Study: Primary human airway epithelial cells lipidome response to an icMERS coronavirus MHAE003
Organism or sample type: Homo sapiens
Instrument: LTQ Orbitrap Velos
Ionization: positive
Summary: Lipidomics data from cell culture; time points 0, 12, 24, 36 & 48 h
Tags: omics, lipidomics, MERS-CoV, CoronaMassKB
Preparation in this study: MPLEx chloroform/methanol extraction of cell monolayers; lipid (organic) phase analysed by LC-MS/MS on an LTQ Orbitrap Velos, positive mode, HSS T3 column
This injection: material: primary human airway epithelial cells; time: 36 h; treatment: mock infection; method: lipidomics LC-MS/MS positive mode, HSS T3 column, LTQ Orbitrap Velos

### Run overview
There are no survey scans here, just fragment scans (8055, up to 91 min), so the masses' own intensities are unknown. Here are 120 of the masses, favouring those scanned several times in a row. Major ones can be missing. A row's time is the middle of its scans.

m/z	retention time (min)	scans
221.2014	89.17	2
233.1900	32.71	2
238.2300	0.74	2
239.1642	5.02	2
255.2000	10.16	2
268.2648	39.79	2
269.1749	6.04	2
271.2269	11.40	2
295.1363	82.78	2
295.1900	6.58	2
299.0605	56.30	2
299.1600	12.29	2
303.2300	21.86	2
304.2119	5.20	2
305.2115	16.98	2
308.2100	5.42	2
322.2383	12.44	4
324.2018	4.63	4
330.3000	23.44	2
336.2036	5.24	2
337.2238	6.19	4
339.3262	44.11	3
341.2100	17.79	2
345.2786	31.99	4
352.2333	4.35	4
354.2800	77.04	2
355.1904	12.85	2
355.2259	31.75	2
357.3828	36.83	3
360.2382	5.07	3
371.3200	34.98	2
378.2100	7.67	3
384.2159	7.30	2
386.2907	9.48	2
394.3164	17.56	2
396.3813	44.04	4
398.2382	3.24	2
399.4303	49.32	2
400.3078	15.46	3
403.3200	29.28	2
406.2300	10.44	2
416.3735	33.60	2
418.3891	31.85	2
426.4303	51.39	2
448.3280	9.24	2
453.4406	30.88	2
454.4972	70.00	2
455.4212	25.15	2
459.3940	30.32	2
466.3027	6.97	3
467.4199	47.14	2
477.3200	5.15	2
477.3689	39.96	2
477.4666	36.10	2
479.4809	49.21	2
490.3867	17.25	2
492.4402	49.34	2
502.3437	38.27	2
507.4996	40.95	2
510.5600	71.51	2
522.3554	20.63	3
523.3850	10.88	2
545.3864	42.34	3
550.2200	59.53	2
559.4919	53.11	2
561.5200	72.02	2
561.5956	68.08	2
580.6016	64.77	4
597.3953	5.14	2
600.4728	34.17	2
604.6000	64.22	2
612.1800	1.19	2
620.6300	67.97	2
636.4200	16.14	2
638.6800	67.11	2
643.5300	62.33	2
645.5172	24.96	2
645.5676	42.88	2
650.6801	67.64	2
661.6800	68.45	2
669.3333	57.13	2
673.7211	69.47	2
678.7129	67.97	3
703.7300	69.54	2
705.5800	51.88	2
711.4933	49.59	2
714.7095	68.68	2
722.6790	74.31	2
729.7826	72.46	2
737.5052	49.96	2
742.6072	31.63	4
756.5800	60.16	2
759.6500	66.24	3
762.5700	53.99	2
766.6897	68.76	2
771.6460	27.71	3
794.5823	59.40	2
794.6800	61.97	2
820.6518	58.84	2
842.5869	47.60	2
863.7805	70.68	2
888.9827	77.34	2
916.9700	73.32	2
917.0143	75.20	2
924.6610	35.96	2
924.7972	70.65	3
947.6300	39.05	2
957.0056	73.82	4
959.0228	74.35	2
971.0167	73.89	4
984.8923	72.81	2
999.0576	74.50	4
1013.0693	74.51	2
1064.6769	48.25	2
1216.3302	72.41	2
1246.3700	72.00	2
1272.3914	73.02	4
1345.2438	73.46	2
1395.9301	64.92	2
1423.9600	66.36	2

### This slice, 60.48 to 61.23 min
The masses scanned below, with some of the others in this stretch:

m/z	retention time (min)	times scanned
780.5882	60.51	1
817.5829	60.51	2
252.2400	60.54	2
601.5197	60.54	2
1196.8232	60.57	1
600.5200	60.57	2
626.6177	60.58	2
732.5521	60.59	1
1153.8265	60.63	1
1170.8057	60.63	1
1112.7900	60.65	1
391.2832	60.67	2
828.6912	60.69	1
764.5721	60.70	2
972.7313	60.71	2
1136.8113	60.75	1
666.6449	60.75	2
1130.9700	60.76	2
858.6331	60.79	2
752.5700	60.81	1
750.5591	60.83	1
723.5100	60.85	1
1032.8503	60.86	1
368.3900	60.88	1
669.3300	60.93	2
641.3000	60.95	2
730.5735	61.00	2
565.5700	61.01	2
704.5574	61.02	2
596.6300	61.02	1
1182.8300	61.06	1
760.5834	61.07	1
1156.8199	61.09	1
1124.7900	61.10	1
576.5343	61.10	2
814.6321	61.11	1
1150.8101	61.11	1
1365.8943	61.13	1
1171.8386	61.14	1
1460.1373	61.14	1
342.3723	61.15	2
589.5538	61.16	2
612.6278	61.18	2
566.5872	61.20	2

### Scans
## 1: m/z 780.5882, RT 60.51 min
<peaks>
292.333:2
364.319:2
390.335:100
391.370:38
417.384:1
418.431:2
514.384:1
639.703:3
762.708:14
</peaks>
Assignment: Tentative composition C45H83NO7P+. Class: Glycerophospholipids.

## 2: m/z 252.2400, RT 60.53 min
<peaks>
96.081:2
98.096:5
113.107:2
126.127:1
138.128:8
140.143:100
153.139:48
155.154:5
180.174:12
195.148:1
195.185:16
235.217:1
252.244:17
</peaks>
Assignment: No annotation.

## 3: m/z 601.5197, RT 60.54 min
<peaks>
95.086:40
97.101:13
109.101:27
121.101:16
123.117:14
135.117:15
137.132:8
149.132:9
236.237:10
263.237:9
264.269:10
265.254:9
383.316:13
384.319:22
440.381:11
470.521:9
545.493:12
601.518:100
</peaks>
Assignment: Ion C39H69O4+, likely [M+H-H2O]+ of C39H70O5; structure open. This scan alone may not settle the call.

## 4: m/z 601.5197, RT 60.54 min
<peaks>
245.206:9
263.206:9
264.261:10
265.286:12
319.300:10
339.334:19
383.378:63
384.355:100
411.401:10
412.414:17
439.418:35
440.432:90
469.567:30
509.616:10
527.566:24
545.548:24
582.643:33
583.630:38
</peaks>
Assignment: Tentative composition C39H69O4+. This scan alone may not settle the call. Much of the strong signal is not assigned to this ion.

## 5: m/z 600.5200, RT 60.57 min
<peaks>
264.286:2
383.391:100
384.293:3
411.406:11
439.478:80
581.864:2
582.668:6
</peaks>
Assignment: Ion C35H70NO6+, likely [M+NH4]+ of C35H66O6; structure open. Class: Glycerolipids. This scan alone may not settle the call.

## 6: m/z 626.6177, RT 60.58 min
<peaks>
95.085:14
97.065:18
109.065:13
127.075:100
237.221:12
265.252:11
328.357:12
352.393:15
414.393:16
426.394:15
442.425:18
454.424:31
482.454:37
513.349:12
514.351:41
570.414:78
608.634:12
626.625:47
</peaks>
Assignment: By mass alone: 95.085 C7H11+.

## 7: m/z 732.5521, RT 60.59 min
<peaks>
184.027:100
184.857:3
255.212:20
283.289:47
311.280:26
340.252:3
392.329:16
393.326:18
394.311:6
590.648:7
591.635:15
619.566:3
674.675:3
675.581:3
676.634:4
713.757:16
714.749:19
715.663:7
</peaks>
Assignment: Fragment formulas: 394.311 C27H40NO+, 255.212 C19H27+. Tentative composition C40H79NO8P+.

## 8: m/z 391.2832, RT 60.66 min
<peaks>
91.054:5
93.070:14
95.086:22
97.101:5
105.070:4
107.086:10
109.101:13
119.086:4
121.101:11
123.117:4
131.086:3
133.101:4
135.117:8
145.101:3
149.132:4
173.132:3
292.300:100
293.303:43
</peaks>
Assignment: Tentative composition C24H39O4+. This scan alone may not settle the call.

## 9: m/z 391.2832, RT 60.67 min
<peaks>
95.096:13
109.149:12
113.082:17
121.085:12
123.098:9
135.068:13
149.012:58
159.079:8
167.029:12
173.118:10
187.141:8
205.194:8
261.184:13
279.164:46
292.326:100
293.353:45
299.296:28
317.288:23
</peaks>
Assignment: Tentative composition C24H39O4+.

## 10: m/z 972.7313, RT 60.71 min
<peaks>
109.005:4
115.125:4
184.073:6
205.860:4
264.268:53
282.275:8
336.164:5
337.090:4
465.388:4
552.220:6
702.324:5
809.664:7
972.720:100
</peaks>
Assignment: Fragment formulas: 809.664 C52H89O6+, 264.268 C18H34N+. Probably Hex2Cer 42:2;O2, C54H101NO13, as [M+H]+.

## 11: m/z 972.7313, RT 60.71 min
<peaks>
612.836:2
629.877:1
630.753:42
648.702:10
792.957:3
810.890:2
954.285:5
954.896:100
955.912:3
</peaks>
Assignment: Composition C54H102NO13+; not identified further. This scan alone may not settle the call. Much of the strong signal is not assigned to this ion.

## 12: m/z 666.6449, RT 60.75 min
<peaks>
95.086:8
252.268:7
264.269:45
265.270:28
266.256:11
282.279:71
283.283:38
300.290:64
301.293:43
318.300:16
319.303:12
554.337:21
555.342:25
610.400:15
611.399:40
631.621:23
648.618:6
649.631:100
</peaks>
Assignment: By mass alone: 95.086 C7H11+.

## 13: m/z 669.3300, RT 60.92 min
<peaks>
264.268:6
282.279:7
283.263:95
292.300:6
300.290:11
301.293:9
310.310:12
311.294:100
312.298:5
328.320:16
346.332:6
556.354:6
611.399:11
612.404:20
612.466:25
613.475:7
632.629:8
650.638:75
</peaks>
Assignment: Tentative composition C34H55O9P2+. The call may need more than this one scan.

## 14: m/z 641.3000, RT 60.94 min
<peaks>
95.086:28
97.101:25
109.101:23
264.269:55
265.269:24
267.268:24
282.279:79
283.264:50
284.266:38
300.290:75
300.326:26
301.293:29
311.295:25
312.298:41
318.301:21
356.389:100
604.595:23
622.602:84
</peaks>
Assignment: By mass alone: 109.101 C8H13+, 97.101 C7H13+, 95.086 C7H11+.

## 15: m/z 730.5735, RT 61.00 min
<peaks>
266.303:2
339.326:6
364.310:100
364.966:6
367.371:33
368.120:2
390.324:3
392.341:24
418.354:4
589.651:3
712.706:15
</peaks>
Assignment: Tentative composition C41H81NO7P+.

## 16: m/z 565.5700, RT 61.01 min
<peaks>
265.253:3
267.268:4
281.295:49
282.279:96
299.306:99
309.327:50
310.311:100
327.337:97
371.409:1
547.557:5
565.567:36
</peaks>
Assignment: Likely N-[2-(hexadecanoylamino)ethyl]octadecanamide, CCCCCCCCCCCCCCCCCC(=O)NCCNC(=O)CCCCCCCCCCCCCCC or a close isomer (C36H72N2O2, [M+H]+). Class: Fatty Acyls.

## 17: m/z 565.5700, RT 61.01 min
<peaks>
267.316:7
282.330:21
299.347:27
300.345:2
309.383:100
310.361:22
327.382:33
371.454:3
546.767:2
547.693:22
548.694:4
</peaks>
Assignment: Composition C36H73N2O2+; not identified further. This scan alone may not settle the call. Much of the strong signal is not assigned to this ion.

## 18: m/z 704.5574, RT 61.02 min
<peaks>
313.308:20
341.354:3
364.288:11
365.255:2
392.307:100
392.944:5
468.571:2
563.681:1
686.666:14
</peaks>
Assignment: Tentative composition C39H79NO7P+. Class: Glycerophospholipids.

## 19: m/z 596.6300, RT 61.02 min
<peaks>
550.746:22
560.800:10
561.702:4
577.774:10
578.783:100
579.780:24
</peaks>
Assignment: Likely inorganic or metal-containing ion. This scan alone may not settle the call.

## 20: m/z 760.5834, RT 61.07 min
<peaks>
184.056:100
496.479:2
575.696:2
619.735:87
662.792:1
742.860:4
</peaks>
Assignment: Composition C42H83NO8P+; not identified further.

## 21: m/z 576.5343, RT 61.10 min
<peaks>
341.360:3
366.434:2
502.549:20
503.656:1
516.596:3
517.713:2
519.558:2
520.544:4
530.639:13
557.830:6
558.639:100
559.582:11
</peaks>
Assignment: Composition C37H70NO3+; not identified further. This scan alone may not settle the call.

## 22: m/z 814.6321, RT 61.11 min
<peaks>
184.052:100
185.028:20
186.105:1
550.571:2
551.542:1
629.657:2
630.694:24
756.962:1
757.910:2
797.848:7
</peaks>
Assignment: A weak lead: PC 38:2, C46H88NO8P, [M+H]+. This scan alone may not settle the call.

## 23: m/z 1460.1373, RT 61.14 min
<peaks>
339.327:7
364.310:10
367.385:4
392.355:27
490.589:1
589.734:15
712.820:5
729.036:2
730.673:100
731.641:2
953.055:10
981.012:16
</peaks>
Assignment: Composition C82H161N2O14P2+; not identified further. Another ion of the same compound would help confirm this. Much of the strong signal is not assigned to this ion.

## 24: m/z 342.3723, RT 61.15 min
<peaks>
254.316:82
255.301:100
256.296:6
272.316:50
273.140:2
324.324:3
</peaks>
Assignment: Composition C22H48NO+; not identified further. This scan alone may not settle the call. Much of the strong signal is not assigned to this ion.

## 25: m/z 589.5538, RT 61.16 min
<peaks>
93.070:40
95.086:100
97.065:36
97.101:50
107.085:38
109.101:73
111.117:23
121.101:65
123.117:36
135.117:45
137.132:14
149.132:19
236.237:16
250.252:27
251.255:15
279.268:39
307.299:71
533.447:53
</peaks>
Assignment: Ion C39H73O3+, likely [M+H]+ of C39H72O3; structure open.

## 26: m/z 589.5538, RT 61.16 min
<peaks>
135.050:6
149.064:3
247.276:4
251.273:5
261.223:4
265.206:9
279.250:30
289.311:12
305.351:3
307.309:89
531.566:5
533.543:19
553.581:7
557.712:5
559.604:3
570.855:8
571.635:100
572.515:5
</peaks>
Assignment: Composition C39H73O3+; not identified further. This scan alone may not settle the call. Much of the strong signal is not assigned to this ion.

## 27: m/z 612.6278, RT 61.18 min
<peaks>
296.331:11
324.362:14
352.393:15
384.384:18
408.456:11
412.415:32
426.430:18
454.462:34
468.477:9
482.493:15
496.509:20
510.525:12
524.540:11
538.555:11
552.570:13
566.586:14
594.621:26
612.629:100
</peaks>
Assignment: Losses from the precursor: H2O to 594.621, C2H6O to 566.586. Ranked ion formulas (unconfirmed): C39H82NO3+ 0.90. If right, neutral C39H81NO3, [M+H]+.

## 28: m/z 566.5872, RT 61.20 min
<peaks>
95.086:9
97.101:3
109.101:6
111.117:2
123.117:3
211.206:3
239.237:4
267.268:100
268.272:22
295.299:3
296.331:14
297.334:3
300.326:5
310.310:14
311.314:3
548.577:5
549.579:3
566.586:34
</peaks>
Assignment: Ion C37H76NO2+, likely [M+H]+ of C37H75NO2; structure open.

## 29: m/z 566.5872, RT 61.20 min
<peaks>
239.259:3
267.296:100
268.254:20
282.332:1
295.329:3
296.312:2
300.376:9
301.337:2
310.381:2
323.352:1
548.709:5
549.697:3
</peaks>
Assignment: Composition C37H76NO2+; not identified further. This scan alone may not settle the call. Much of the strong signal is not assigned to this ion.

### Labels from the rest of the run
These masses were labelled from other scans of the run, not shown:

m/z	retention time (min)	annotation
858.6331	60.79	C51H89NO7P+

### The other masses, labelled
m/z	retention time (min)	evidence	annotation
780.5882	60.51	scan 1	tentatively C45H83NO7P+
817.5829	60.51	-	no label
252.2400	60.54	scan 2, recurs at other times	no label (perhaps background, or a peak's tail)
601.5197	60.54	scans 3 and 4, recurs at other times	probably C39H70O5 [M+H-H2O]+ (perhaps background, or a peak's tail)
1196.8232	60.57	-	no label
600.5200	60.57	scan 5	probably C35H66O6 [M+NH4]+
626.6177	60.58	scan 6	no label
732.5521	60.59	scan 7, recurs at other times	tentatively C40H79NO8P+ (perhaps background, or a peak's tail)
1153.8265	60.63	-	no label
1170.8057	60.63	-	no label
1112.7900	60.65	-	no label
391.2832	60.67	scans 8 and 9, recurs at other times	tentatively C24H39O4+ (perhaps background, or a peak's tail)
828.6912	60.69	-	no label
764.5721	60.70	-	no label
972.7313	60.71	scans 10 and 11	likely Hex2Cer 42:2;O2, C54H101NO13 [M+H]+
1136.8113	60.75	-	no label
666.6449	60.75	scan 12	no label
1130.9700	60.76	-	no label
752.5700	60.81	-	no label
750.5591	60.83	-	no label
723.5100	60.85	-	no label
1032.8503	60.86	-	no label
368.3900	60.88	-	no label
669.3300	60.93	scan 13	tentatively C34H55O9P2+
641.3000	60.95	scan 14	no label
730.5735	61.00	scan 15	tentatively C41H81NO7P+
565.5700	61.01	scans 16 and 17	likely N-[2-(hexadecanoylamino)ethyl]octadecanamide or an isomer, C36H72N2O2 [M+H]+, usually a lab contaminant
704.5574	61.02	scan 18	tentatively C39H79NO7P+
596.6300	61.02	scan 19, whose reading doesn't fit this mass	no label
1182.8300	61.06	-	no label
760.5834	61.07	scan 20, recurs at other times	probably C42H83NO8P+ (perhaps background, or a peak's tail)
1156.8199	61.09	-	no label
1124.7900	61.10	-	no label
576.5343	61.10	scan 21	probably C37H70NO3+
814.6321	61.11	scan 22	tentatively PC 38:2, C46H88NO8P [M+H]+
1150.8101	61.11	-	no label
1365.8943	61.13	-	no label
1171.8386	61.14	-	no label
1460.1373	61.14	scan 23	probably C82H161N2O14P2+ (the spectrum may be mixed)
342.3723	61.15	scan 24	probably C22H48NO+ (the spectrum may be mixed)
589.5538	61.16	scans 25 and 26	probably C39H72O3 [M+H]+
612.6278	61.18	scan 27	no label
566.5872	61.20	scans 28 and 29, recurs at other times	probably C37H75NO2 [M+H]+ (perhaps background, or a peak's tail)